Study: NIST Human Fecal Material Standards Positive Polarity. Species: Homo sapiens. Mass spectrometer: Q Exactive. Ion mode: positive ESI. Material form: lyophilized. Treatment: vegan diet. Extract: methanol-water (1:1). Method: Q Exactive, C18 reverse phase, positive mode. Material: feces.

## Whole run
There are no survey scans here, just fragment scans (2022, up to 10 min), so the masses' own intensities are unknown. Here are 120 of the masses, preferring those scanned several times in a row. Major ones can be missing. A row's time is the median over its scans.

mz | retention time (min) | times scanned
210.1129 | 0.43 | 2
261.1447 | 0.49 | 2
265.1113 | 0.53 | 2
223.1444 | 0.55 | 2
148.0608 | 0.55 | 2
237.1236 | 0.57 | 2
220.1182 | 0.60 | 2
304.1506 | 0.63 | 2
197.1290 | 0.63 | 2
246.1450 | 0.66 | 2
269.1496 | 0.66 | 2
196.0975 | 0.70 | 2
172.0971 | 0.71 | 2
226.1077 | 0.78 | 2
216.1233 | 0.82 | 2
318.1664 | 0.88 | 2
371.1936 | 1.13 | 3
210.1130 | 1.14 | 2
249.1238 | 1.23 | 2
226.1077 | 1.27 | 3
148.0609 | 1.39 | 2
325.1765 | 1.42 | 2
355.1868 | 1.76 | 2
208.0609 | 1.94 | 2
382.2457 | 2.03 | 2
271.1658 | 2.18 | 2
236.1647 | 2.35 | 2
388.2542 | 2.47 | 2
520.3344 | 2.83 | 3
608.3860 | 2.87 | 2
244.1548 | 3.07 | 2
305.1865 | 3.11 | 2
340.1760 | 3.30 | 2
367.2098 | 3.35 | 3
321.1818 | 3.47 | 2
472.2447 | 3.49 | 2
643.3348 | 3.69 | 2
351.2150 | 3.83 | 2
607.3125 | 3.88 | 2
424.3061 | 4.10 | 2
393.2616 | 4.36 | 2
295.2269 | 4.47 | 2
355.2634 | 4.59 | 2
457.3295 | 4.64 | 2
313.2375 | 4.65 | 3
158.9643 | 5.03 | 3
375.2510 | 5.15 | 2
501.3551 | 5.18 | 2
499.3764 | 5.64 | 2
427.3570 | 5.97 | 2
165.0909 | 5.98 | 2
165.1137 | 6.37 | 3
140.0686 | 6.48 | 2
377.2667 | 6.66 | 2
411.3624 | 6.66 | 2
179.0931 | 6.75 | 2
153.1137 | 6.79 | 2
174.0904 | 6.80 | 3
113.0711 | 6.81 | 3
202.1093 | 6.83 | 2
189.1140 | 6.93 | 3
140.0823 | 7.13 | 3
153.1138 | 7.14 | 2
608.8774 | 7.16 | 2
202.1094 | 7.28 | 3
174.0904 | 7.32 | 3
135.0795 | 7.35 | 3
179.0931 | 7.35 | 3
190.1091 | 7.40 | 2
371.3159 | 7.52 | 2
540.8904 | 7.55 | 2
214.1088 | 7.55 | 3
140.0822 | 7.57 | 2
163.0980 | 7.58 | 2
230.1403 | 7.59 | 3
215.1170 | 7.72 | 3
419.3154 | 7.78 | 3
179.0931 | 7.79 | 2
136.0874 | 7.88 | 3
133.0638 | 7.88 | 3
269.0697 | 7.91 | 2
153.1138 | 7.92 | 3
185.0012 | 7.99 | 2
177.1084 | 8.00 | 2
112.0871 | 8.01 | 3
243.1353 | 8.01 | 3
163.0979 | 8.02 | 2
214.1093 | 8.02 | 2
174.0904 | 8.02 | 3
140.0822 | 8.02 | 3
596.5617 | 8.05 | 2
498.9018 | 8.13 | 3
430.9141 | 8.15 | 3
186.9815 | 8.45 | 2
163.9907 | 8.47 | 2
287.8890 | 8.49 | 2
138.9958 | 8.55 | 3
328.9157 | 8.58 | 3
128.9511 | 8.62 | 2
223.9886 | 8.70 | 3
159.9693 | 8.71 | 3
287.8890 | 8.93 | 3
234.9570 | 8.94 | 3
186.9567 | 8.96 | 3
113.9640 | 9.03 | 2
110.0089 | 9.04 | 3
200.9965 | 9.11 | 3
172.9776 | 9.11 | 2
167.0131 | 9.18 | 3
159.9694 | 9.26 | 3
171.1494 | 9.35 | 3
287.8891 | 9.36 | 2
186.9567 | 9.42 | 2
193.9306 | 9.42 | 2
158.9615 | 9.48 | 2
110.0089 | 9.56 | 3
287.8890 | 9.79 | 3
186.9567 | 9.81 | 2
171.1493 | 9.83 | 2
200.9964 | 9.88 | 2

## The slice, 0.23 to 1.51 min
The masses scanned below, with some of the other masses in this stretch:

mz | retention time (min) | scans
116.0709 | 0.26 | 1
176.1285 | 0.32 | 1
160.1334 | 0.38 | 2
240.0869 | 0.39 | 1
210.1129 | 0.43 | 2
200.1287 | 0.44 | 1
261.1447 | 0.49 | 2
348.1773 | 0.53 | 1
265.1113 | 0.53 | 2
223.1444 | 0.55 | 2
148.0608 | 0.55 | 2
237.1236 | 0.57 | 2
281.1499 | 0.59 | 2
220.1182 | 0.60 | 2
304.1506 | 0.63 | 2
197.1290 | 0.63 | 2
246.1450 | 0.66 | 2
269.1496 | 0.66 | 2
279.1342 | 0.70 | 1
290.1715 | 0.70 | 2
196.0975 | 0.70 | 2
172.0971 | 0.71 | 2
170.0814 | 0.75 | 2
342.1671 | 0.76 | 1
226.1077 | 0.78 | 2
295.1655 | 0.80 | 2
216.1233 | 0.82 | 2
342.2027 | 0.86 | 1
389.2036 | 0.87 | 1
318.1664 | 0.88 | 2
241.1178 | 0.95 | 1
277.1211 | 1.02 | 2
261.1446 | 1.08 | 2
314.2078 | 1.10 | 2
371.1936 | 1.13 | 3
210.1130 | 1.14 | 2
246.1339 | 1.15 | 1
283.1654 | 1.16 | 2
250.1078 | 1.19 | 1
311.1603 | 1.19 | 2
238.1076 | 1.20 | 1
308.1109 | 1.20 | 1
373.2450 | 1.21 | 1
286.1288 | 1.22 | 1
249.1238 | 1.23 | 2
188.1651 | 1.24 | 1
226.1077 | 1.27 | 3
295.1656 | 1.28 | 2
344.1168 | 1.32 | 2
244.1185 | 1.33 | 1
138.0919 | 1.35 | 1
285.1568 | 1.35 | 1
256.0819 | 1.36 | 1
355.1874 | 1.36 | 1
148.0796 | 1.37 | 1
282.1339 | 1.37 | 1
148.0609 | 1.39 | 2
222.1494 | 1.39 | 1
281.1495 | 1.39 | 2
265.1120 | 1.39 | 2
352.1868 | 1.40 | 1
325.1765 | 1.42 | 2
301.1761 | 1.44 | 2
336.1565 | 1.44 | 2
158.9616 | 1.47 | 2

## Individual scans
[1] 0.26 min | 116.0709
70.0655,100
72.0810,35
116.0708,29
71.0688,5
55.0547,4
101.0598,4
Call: [M+H]+ of C5H9NO2; best candidate, uncertain: Proline, O=C(O)C1CCCN1.
Candidates for C5H9NO2 [M+H]+, with the chance of each: Proline, O=C(O)C1CCCN1 66%; 2-imino-3-methylbutanoic acid, CC(C)C(=N)C(=O)O 4%; 2-(prop-1-enylamino)acetic acid, CC=CNCC(=O)O 3%; other 27%
Peak assignments: 116.0708 = precursor; 72.0810 = C4H10N+ (CO2 lost); 70.0655 = C4H8N+ (CH2O2 lost); 55.0547 = C4H7+ (CH3NO2 lost)

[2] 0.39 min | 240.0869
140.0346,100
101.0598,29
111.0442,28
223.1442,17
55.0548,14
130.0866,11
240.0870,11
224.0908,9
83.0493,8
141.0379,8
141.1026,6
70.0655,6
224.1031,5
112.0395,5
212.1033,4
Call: Ion C11H14NO5+, likely [M+H]+ of C11H13NO5; structure open.
Peak assignments: 240.0870 = precursor; 140.0346 = C6H6NO3+ (C5H8O2 lost); 112.0395 = C5H6NO2+ (C6H8O3 lost); 111.0442 = C6H7O2+ (C5H7NO3 lost); 101.0598 = C5H9O2+ (C6H5NO3 lost); 83.0493 = C5H7O+ (C6H7NO4 lost); 70.0655 = C4H8N+ (C7H6O5 lost); 55.0548 = C4H7+ (C7H7NO5 lost)

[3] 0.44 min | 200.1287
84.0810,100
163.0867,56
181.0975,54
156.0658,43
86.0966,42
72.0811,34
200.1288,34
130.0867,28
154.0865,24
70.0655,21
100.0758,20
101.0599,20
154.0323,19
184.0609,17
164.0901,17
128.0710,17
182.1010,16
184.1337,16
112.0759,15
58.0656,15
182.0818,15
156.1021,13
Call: Tentative composition C10H18NO3+.
Peak assignments: 200.1288 = precursor; 156.1021 = C8H14NO2+ (C2H4O lost); 156.0658 = C7H10NO3+ (C3H8 lost); 154.0865 = C8H12NO2+ (C2H6O lost); 130.0867 = C6H12NO2+ (C4H6O lost); 128.0710 = C6H10NO2+ (C4H8O lost); 112.0759 = C6H10NO+ (C4H8O2 lost); 101.0599 = C5H9O2+ (C5H9NO lost); 100.0758 = C5H10NO+ (C5H8O2 lost); 86.0966 = C5H12N+ (C5H6O3 lost); 84.0810 = C5H10N+ (C5H8O3 lost); 72.0811 = C4H10N+ (C6H8O3 lost); 70.0655 = C4H8N+ (C6H10O3 lost); 58.0656 = C3H8N+ (C7H10O3 lost)

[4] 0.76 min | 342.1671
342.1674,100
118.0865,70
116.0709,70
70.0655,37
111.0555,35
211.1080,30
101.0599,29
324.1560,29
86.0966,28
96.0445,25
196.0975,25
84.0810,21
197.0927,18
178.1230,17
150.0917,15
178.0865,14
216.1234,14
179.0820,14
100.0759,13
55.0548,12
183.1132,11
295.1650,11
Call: Tentative composition C15H24N3O6+.
Peak assignments: 342.1674 = precursor; 324.1560 = C15H22N3O5+ (H2O lost); 216.1234 = C10H18NO4+ (C5H6N2O2 lost); 211.1080 = C10H15N2O3+ (C5H9NO3 lost); 197.0927 = C9H13N2O3+ (C6H11NO3 lost); 196.0975 = C10H14NO3+ (C5H10N2O3 lost); 183.1132 = C9H15N2O2+ (C6H9NO4 lost); 179.0820 = C9H11N2O2+ (C6H13NO4 lost); 178.1230 = C11H16NO+ (C4H8N2O5 lost); 178.0865 = C10H12NO2+ (C5H12N2O4 lost); 150.0917 = C9H12NO+ (C6H12N2O5 lost); 118.0865 = C5H12NO2+; 116.0709 = C5H10NO2+; 111.0555 = C5H7N2O+; 101.0599 = C5H9O2+; 100.0759 = C5H10NO+; 96.0445 = C5H6NO+; 86.0966 = C5H12N+; 84.0810 = C5H10N+; 70.0655 = C4H8N+; 55.0548 = C4H7+

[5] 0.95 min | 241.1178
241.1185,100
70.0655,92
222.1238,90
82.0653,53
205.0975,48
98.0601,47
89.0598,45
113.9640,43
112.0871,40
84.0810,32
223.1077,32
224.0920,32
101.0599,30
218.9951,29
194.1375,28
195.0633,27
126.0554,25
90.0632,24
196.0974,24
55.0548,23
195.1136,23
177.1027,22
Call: Neutral losses: NH3 to 224.0920, H2O to 223.1077, 2 H2O to 205.0975, CH3NO to 196.0974. Small ions: 126.0554 C6H8NO2+, 112.0871 C5H10N3+, 101.0599 C5H9O2+, 98.0601 C5H8NO+, 89.0598 C4H9O2+, 84.0810 C5H10N+, 82.0653 C5H8N+, 70.0655 C4H8N+, 55.0548 C4H7+.

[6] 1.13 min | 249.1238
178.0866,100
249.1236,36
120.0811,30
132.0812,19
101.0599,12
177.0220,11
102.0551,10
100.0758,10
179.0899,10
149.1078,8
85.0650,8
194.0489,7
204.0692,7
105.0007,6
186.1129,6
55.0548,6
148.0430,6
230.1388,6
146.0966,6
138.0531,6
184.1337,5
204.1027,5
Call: Ion C13H17N2O3+, likely [M+H]+ of C13H16N2O3; structure open.
Peak assignments: 249.1236 = precursor; 204.1027 = C12H14NO2+ (CH3NO lost); 178.0866 = C10H12NO2+ (C3H5NO lost); 149.1078 = C9H13N2+ (C4H4O3 lost); 146.0966 = C10H12N+ (C3H5NO3 lost); 132.0812 = C9H10N+ (C4H7NO3 lost); 120.0811 = C8H10N+ (C5H7NO3 lost); 102.0551 = C4H8NO2+ (C9H9NO lost); 101.0599 = C5H9O2+ (C8H8N2O lost); 100.0758 = C5H10NO+ (C8H7NO2 lost); 85.0650 = C5H9O+ (C8H8N2O2 lost); 55.0548 = C4H7+ (C9H10N2O3 lost)

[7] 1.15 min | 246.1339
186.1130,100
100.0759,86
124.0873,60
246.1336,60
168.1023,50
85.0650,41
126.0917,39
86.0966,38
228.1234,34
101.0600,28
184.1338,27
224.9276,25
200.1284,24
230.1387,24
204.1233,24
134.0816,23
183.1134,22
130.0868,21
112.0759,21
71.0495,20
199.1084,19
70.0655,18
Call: Ion C11H20NO5+, likely [M+H]+ of C11H19NO5; structure open.
Peak assignments: 246.1336 = precursor; 228.1234 = C11H18NO4+ (H2O lost); 204.1233 = C9H18NO4+ (C2H2O lost); 200.1284 = C10H18NO3+ (CH2O2 lost); 186.1130 = C9H16NO3+ (C2H4O2 lost); 184.1338 = C10H18NO2+ (CH2O3 lost); 168.1023 = C9H14NO2+ (C2H6O3 lost); 134.0816 = C5H12NO3+ (C6H8O2 lost); 130.0868 = C6H12NO2+ (C5H8O3 lost); 126.0917 = C7H12NO+ (C4H8O4 lost); 112.0759 = C6H10NO+ (C5H10O4 lost); 101.0600 = C5H9O2+ (C6H11NO3 lost); 100.0759 = C5H10NO+ (C6H10O4 lost); 86.0966 = C5H12N+ (C6H8O5 lost); 85.0650 = C5H9O+ (C6H11NO4 lost); 71.0495 = C4H7O+ (C7H13NO4 lost); 70.0655 = C4H8N+ (C7H12O5 lost)

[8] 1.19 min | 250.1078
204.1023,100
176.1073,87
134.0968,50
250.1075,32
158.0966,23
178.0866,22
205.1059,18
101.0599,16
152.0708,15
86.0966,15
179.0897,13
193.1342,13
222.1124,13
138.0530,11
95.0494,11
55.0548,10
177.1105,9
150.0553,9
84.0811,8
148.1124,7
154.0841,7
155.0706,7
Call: Composition C13H16NO4+; not identified further.
Peak assignments: 250.1075 = precursor; 222.1124 = C12H16NO3+ (CO lost); 204.1023 = C12H14NO2+ (CH2O2 lost); 178.0866 = C10H12NO2+ (C3H4O2 lost); 176.1073 = C11H14NO+ (C2H2O3 lost); 158.0966 = C11H12N+ (C2H4O4 lost); 155.0706 = C8H11O3+ (C5H5NO lost); 152.0708 = C8H10NO2+ (C5H6O2 lost); 150.0553 = C8H8NO2+ (C5H8O2 lost); 148.1124 = C10H14N+ (C3H2O4 lost); 134.0968 = C9H12N+ (C4H4O4 lost); 101.0599 = C5H9O2+ (C8H7NO2 lost); 95.0494 = C6H7O+ (C7H9NO3 lost); 86.0966 = C5H12N+ (C8H4O4 lost); 84.0811 = C5H10N+ (C8H6O4 lost); 55.0548 = C4H7+ (C9H9NO4 lost)

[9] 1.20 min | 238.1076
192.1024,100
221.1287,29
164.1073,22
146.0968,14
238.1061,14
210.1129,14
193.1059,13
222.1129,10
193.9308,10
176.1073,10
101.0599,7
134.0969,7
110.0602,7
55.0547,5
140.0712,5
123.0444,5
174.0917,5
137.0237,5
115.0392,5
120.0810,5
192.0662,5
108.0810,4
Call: Composition C12H16NO4+; not identified further.
Peak assignments: 238.1061 = precursor; 210.1129 = C11H16NO3+ (CO lost); 192.1024 = C11H14NO2+ (CH2O2 lost); 192.0662 = C10H10NO3+ (C2H6O lost); 176.1073 = C11H14NO+ (CH2O3 lost); 174.0917 = C11H12NO+ (CH2O2 + H2O lost); 164.1073 = C10H14NO+ (C2H2O3 lost); 146.0968 = C10H12N+ (C2H4O4 lost); 140.0712 = C7H10NO2+ (C5H6O2 lost); 137.0237 = C7H5O3+ (C5H11NO lost); 134.0969 = C9H12N+ (C3H4O4 lost); 123.0444 = C7H7O2+ (C5H9NO2 lost); 120.0810 = C8H10N+ (C4H6O4 lost); 115.0392 = C5H7O3+ (C7H9NO lost); 110.0602 = C6H8NO+ (C6H8O3 lost); 108.0810 = C7H10N+ (C5H6O4 lost); 101.0599 = C5H9O2+ (C7H7NO2 lost); 55.0547 = C4H7+ (C8H9NO4 lost)

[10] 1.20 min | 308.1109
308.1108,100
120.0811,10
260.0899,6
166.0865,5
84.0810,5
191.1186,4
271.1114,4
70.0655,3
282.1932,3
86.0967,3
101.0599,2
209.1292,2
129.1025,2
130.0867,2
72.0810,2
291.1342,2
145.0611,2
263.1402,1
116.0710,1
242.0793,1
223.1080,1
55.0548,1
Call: Composition C13H19NNaO6+; not identified further. Another ion of the same compound would help confirm this.
Peak assignments: 308.1108 = precursor; 260.0899 = C12H15NNaO4+ (CH4O2 lost); 166.0865 = C9H12NO2+ (C4H7NaO4 lost); 130.0867 = C6H12NO2+ (C7H7NaO4 lost); 120.0811 = C8H10N+ (C5H9NaO6 lost); 116.0710 = C5H10NO2+ (C8H9NaO4 lost); 101.0599 = C5H9O2+; 86.0967 = C5H12N+; 84.0810 = C5H10N+; 72.0810 = C4H10N+; 70.0655 = C4H8N+; 55.0548 = C4H7+

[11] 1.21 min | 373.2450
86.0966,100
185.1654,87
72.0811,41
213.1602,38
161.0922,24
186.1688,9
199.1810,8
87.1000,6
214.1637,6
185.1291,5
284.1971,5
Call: Ion C17H33N4O5+, likely [M+H]+ of C17H32N4O5; structure open. Likely class: Polypeptides.
Candidates for C17H32N4O5 [M+H]+, with the chance of each: CCC(C)C(NC(=O)C(N)C(C)C)C(=O)NC(C)C(=O)NC(C)C(=O)O (in silico) 15%; other 85%
Peak assignments: 284.1971 = C14H26N3O3+ (C3H7NO2 lost); 213.1602 = C11H21N2O2+ (C6H12N2O3 lost); 199.1810 = C11H23N2O+ (C6H10N2O4 lost); 185.1654 = C10H21N2O+ (C7H12N2O4 lost); 185.1291 = C9H17N2O2+ (C8H16N2O3 lost); 161.0922 = C6H13N2O3+; 86.0966 = C5H12N+; 72.0811 = C4H10N+

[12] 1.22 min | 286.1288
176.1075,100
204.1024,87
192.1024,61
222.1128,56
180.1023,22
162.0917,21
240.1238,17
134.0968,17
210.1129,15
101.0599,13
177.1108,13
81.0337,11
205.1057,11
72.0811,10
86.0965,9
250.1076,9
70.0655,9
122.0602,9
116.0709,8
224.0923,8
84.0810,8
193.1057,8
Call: Ion C13H20NO6+, likely [M+H]+ of C13H19NO6; structure open.
Peak assignments: 250.1076 = C13H16NO4+ (2 H2O lost); 240.1238 = C12H18NO4+ (CH2O2 lost); 224.0923 = C11H14NO4+ (C2H6O2 lost); 222.1128 = C12H16NO3+ (CH2O2 + H2O lost); 210.1129 = C11H16NO3+ (C2H4O3 lost); 204.1024 = C12H14NO2+; 192.1024 = C11H14NO2+ (C2H6O4 lost); 180.1023 = C10H14NO2+ (C3H6O4 lost); 176.1075 = C11H14NO+ (C2H6O5 lost); 162.0917 = C10H12NO+ (C3H8O5 lost); 134.0968 = C9H12N+ (C4H8O6 lost); 122.0602 = C7H8NO+ (C6H12O5 lost); 116.0709 = C5H10NO2+ (C8H10O4 lost); 101.0599 = C5H9O2+ (C8H11NO4 lost); 86.0965 = C5H12N+; 84.0810 = C5H10N+; 81.0337 = C5H5O+; 72.0811 = C4H10N+; 70.0655 = C4H8N+

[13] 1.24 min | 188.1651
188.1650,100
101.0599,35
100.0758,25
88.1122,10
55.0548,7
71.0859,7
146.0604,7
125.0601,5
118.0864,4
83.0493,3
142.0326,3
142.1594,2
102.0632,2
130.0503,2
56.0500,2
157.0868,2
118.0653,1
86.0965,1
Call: Ion C10H22NO2+, likely [M+H]+ of C10H21NO2; structure open.
Candidates for C10H21NO2 [M+H]+, with the chance of each: 5-(pentan-2-ylamino)pentanoic acid, CCCC(C)NCCCCC(=O)O 5%; 3-methyl-2-(pentan-2-ylamino)butanoic acid, CCCC(C)NC(C(=O)O)C(C)C 5%; other 90%
Peak assignments: 188.1650 = precursor; 142.1594 = C9H20N+ (CH2O2 lost); 118.0864 = C5H12NO2+ (C5H10 lost); 101.0599 = C5H9O2+ (C5H13N lost); 100.0758 = C5H10NO+ (C5H12O lost); 88.1122 = C5H14N+ (C5H8O2 lost); 86.0965 = C5H12N+ (C5H10O2 lost); 83.0493 = C5H7O+; 71.0859 = C5H11+ (C5H11NO2 lost); 56.0500 = C3H6N+ (C7H16O2 lost); 55.0548 = C4H7+ (C6H15NO2 lost)

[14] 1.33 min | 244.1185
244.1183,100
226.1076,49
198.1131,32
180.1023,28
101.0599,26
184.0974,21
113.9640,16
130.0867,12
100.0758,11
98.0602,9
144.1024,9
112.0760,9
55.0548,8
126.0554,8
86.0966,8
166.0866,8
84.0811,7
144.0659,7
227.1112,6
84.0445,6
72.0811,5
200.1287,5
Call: Composition C11H18NO5+; not identified further.
Peak assignments: 244.1183 = precursor; 226.1076 = C11H16NO4+ (H2O lost); 200.1287 = C10H18NO3+ (CO2 lost); 198.1131 = C10H16NO3+ (CH2O2 lost); 184.0974 = C9H14NO3+ (C2H4O2 lost); 180.1023 = C10H14NO2+ (CH2O2 + H2O lost); 166.0866 = C9H12NO2+ (C2H6O3 lost); 144.1024 = C7H14NO2+ (C4H4O3 lost); 144.0659 = C6H10NO3+ (C5H8O2 lost); 130.0867 = C6H12NO2+ (C5H6O3 lost); 126.0554 = C6H8NO2+ (C5H10O3 lost); 112.0760 = C6H10NO+ (C5H8O4 lost); 101.0599 = C5H9O2+ (C6H9NO3 lost); 100.0758 = C5H10NO+ (C6H8O4 lost); 98.0602 = C5H8NO+ (C6H10O4 lost); 86.0966 = C5H12N+ (C6H6O5 lost); 84.0811 = C5H10N+ (C6H8O5 lost); 84.0445 = C4H6NO+ (C7H12O4 lost); 72.0811 = C4H10N+ (C7H8O5 lost); 55.0548 = C4H7+ (C7H11NO5 lost)

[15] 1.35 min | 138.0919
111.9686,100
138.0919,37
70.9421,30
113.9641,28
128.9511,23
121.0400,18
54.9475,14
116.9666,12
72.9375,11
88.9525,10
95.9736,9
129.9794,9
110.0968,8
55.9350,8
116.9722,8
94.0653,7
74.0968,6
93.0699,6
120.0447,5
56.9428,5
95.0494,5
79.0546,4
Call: Tentative composition C8H12NO+. Another ion of the same compound would help confirm this. Some main peaks are unassigned, so the spectrum may be mixed.

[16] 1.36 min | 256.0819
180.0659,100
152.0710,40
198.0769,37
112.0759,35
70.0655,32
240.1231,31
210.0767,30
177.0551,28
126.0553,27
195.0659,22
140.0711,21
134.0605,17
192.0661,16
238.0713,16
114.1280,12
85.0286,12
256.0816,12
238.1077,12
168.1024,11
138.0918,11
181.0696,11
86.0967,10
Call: Ion C11H14NO6+, likely [M+H]+ of C11H13NO6; structure open.
Peak assignments: 256.0816 = precursor; 238.0713 = C11H12NO5+ (H2O lost); 210.0767 = C10H12NO4+ (CH2O2 lost); 198.0769 = C9H12NO4+ (C2H2O2 lost); 195.0659 = C10H11O4+ (CH3NO2 lost); 192.0661 = C10H10NO3+ (CH2O2 + H2O lost); 180.0659 = C9H10NO3+ (C2H4O3 lost); 177.0551 = C10H9O3+ (CH5NO3 lost); 168.1024 = C9H14NO2+ (C2O4 lost); 152.0710 = C8H10NO2+ (C3H4O4 lost); 140.0711 = C7H10NO2+ (C4H4O4 lost); 138.0918 = C8H12NO+ (C3H2O5 lost); 134.0605 = C8H8NO+ (C3H6O5 lost); 126.0553 = C6H8NO2+ (C5H6O4 lost); 112.0759 = C6H10NO+ (C5H4O5 lost); 85.0286 = C4H5O2+ (C7H9NO4 lost); 70.0655 = C4H8N+ (C7H6O6 lost)

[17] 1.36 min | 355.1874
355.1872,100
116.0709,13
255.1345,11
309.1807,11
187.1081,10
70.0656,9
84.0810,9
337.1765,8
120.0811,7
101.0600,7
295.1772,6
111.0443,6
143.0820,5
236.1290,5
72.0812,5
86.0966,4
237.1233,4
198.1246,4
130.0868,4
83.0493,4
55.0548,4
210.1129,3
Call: Composition C17H27N2O6+; not identified further.
Peak assignments: 355.1872 = precursor; 337.1765 = C17H25N2O5+ (H2O lost); 309.1807 = C16H25N2O4+ (CH2O2 lost); 255.1345 = C12H19N2O4+ (C5H8O2 lost); 237.1233 = C12H17N2O3+ (C5H10O3 lost); 236.1290 = C13H18NO3+ (C4H9NO3 lost); 210.1129 = C11H16NO3+ (C6H11NO3 lost); 187.1081 = C8H15N2O3+ (C9H12O3 lost); 143.0820 = C6H11N2O2+; 130.0868 = C6H12NO2+; 120.0811 = C8H10N+; 116.0709 = C5H10NO2+; 111.0443 = C6H7O2+; 101.0600 = C5H9O2+; 86.0966 = C5H12N+; 84.0810 = C5H10N+; 83.0493 = C5H7O+; 72.0812 = C4H10N+; 70.0656 = C4H8N+; 55.0548 = C4H7+

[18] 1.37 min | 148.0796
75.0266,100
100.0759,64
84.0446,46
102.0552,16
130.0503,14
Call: Ion C6H14NOS+, likely [M+H]+ of C6H13NOS; structure open. Likely class: Carboximidic acids and derivatives.
Candidates for C6H13NOS [M+H]+, with the chance of each: N-(2-methylsulfanylethyl)propanamide, CCC(=O)NCCSC (in silico) 22%; other 78%
Peak assignments: 100.0759 = C5H10NO+ (CH4S lost); 84.0446 = C4H6NO+; 75.0266 = C3H7S+ (C3H7NO lost)

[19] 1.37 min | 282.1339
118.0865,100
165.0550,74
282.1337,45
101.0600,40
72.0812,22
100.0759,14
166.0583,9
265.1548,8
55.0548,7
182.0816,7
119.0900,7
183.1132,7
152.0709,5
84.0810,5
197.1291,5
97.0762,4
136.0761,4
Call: Tentative composition C14H20NO5+.
Peak assignments: 282.1337 = precursor; 182.0816 = C9H12NO3+ (C5H8O2 lost); 165.0550 = C9H9O3+ (C5H11NO2 lost); 152.0709 = C8H10NO2+ (C6H10O3 lost); 136.0761 = C8H10NO+ (C6H10O4 lost); 118.0865 = C5H12NO2+ (C9H8O3 lost); 101.0600 = C5H9O2+ (C9H11NO3 lost); 100.0759 = C5H10NO+ (C9H10O4 lost); 84.0810 = C5H10N+ (C9H10O5 lost); 72.0812 = C4H10N+; 55.0548 = C4H7+

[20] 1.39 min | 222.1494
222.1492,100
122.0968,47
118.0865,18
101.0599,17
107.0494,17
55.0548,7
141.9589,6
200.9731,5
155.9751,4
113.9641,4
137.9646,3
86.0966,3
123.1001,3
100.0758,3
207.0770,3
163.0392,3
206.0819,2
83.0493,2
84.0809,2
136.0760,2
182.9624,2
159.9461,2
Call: Composition C13H20NO2+; not identified further.
Peak assignments: 222.1492 = precursor; 136.0760 = C8H10NO+ (C5H10O lost); 122.0968 = C8H12N+ (C5H8O2 lost); 118.0865 = C5H12NO2+ (C8H8 lost); 107.0494 = C7H7O+ (C6H13NO lost); 101.0599 = C5H9O2+ (C8H11N lost); 100.0758 = C5H10NO+ (C8H10O lost); 86.0966 = C5H12N+ (C8H8O2 lost); 84.0809 = C5H10N+ (C8H10O2 lost); 83.0493 = C5H7O+ (C8H13NO lost); 55.0548 = C4H7+ (C9H13NO2 lost)

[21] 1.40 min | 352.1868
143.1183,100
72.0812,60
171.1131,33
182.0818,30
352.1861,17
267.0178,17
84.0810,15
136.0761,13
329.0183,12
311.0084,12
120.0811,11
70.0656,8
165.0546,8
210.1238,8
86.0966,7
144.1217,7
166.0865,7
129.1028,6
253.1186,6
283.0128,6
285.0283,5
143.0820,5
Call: Ion C17H26N3O5+, likely [M+H]+ of C17H25N3O5; structure open.
Candidates for C17H25N3O5 [M+H]+, with the chance of each: Ala-Val-Tyr, CC(N)C(=O)NC(C(=O)NC(Cc1ccc(O)cc1)C(=O)O)C(C)C 51%; Val-Ala-Tyr, CC(NC(=O)C(N)C(C)C)C(=O)NC(Cc1ccc(O)cc1)C(=O)O 10%; Gly-Leu-Tyr, CC(C)CC(NC(=O)CN)C(=O)NC(Cc1ccc(O)cc1)C(=O)O 8%; other 31%
Peak assignments: 352.1861 = precursor; 253.1186 = C12H17N2O4+ (C5H9NO lost); 210.1238 = C10H16N3O2+ (C7H10O3 lost); 182.0818 = C9H12NO3+ (C8H14N2O2 lost); 171.1131 = C8H15N2O2+ (C9H11NO3 lost); 166.0865 = C9H12NO2+ (C8H14N2O3 lost); 165.0546 = C9H9O3+ (C8H17N3O2 lost); 143.1183 = C7H15N2O+; 143.0820 = C6H11N2O2+; 136.0761 = C8H10NO+; 129.1028 = C6H13N2O+; 120.0811 = C8H10N+; 86.0966 = C5H12N+; 84.0810 = C5H10N+; 72.0812 = C4H10N+; 70.0656 = C4H8N+

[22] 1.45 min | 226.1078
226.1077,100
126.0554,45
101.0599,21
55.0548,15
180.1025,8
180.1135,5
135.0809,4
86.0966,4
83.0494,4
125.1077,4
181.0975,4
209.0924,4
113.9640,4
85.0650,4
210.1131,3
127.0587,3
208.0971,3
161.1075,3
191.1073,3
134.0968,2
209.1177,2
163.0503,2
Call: Ion C11H16NO4+, likely [M+H]+ of C11H15NO4; structure open.
Candidates for C11H15NO4 [M+H]+, with the chance of each: 5-(3-hydroxy-2-methyl-4-oxo-1-pyridinyl)pentanoic acid, Cc1c(O)c(=O)ccn1CCCCC(=O)O 21%; Cc1c(O)c(=O)ccn1C1CCC(CO)O1 6%; other 73%
Peak assignments: 226.1077 = precursor; 208.0971 = C11H14NO3+ (H2O lost); 180.1025 = C10H14NO2+ (CH2O2 lost); 135.0809 = C9H11O+ (C2H5NO3 lost); 134.0968 = C9H12N+ (C2H4O4 lost); 126.0554 = C6H8NO2+ (C5H8O2 lost); 101.0599 = C5H9O2+ (C6H7NO2 lost); 86.0966 = C5H12N+ (C6H4O4 lost); 85.0650 = C5H9O+ (C6H7NO3 lost); 83.0494 = C5H7O+ (C6H9NO3 lost); 55.0548 = C4H7+ (C7H9NO4 lost)

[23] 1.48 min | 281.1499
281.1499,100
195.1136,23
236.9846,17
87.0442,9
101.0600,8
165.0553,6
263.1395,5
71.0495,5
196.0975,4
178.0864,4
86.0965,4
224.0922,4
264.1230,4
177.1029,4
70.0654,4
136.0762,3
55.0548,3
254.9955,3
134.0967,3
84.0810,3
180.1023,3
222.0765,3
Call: Ion C14H21N2O4+, likely [M+H]+ of C14H20N2O4; structure open.
Peak assignments: 281.1499 = precursor; 264.1230 = C14H18NO4+ (NH3 lost); 263.1395 = C14H19N2O3+ (H2O lost); 224.0922 = C11H14NO4+ (C3H7N lost); 222.0765 = C11H12NO4+ (C3H9N lost); 196.0975 = C10H14NO3+ (C4H7NO lost); 195.1136 = C10H15N2O2+ (C4H6O2 lost); 180.1023 = C10H14NO2+ (C4H7NO2 lost); 178.0864 = C10H12NO2+ (C4H9NO2 lost); 177.1029 = C10H13N2O+ (C4H8O3 lost); 165.0553 = C9H9O3+ (C5H12N2O lost); 136.0762 = C8H10NO+ (C6H11NO3 lost); 134.0967 = C9H12N+ (C5H9NO4 lost); 101.0600 = C5H9O2+ (C9H12N2O2 lost); 87.0442 = C4H7O2+ (C10H14N2O2 lost); 86.0965 = C5H12N+ (C9H9NO4 lost); 84.0810 = C5H10N+ (C9H11NO4 lost); 71.0495 = C4H7O+; 70.0654 = C4H8N+; 55.0548 = C4H7+

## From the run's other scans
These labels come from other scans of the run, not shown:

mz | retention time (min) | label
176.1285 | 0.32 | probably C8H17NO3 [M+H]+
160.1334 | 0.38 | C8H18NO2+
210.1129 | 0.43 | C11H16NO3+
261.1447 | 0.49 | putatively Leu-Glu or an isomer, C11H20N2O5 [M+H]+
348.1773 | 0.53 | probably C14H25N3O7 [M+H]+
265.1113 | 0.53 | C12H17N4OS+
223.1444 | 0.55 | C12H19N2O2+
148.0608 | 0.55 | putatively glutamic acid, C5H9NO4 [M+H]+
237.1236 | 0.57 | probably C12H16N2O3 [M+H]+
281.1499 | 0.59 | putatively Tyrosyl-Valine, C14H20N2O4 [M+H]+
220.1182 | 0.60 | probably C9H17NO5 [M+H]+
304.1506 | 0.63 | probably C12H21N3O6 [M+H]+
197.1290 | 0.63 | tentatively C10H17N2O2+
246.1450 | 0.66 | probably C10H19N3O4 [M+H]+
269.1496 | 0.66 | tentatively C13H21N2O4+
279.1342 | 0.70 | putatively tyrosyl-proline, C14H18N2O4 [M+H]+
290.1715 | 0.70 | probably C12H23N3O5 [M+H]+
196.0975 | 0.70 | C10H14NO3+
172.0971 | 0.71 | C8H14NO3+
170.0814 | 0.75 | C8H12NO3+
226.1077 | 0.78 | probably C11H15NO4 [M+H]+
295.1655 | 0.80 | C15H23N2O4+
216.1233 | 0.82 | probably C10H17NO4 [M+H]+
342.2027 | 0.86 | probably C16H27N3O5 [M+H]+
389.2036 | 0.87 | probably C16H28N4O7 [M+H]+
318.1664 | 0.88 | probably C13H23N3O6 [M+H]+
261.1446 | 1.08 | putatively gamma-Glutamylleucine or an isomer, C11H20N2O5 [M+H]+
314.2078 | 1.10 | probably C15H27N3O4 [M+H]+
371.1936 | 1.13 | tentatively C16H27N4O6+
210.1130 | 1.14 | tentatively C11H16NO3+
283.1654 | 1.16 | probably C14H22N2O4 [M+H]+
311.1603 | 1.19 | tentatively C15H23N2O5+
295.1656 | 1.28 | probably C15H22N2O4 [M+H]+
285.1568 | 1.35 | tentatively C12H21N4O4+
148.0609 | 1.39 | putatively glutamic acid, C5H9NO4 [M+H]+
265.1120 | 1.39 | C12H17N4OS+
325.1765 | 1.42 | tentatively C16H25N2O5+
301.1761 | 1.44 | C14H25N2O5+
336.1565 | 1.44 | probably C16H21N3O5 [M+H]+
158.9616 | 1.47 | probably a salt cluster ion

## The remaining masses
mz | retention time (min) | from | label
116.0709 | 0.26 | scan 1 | tentatively Proline, C5H9NO2 [M+H]+
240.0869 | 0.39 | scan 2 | probably C11H13NO5 [M+H]+
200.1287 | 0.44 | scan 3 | tentatively C10H18NO3+
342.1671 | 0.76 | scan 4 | tentatively C15H24N3O6+
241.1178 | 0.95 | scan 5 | unknown
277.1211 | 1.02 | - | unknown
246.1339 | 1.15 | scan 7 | probably C11H19NO5 [M+H]+
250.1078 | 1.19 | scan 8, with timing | probably [M+H-2H2O]+ of the molecule that gives 286.1288 (C13H19NO6)
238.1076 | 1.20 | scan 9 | C12H16NO4+
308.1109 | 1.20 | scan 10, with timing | probably [M+Na]+ of the molecule that gives 286.1288 (C13H19NO6)
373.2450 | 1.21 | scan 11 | probably C17H32N4O5 [M+H]+
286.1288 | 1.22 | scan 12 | probably C13H19NO6 [M+H]+
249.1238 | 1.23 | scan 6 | probably C13H16N2O3 [M+H]+
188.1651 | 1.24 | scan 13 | probably C10H21NO2 [M+H]+
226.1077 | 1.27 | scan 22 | probably C11H15NO4 [M+H]+
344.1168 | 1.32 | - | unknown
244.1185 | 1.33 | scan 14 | C11H18NO5+
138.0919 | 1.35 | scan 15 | tentatively C8H12NO+ (the spectrum may be mixed)
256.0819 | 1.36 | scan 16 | probably C11H13NO6 [M+H]+
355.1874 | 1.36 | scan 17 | C17H27N2O6+
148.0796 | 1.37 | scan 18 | probably C6H13NOS [M+H]+
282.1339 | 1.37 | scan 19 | tentatively C14H20NO5+
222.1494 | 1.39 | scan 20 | C13H20NO2+
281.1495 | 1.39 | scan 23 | probably C14H20N2O4 [M+H]+
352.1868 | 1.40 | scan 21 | probably C17H25N3O5 [M+H]+

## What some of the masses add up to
- At 1.22 min, 3 masses probably come from one molecule, C13H19NO6: 286.1288 [M+H]+, 308.1109 [M+Na]+ and 250.1078 [M+H-2H2O]+.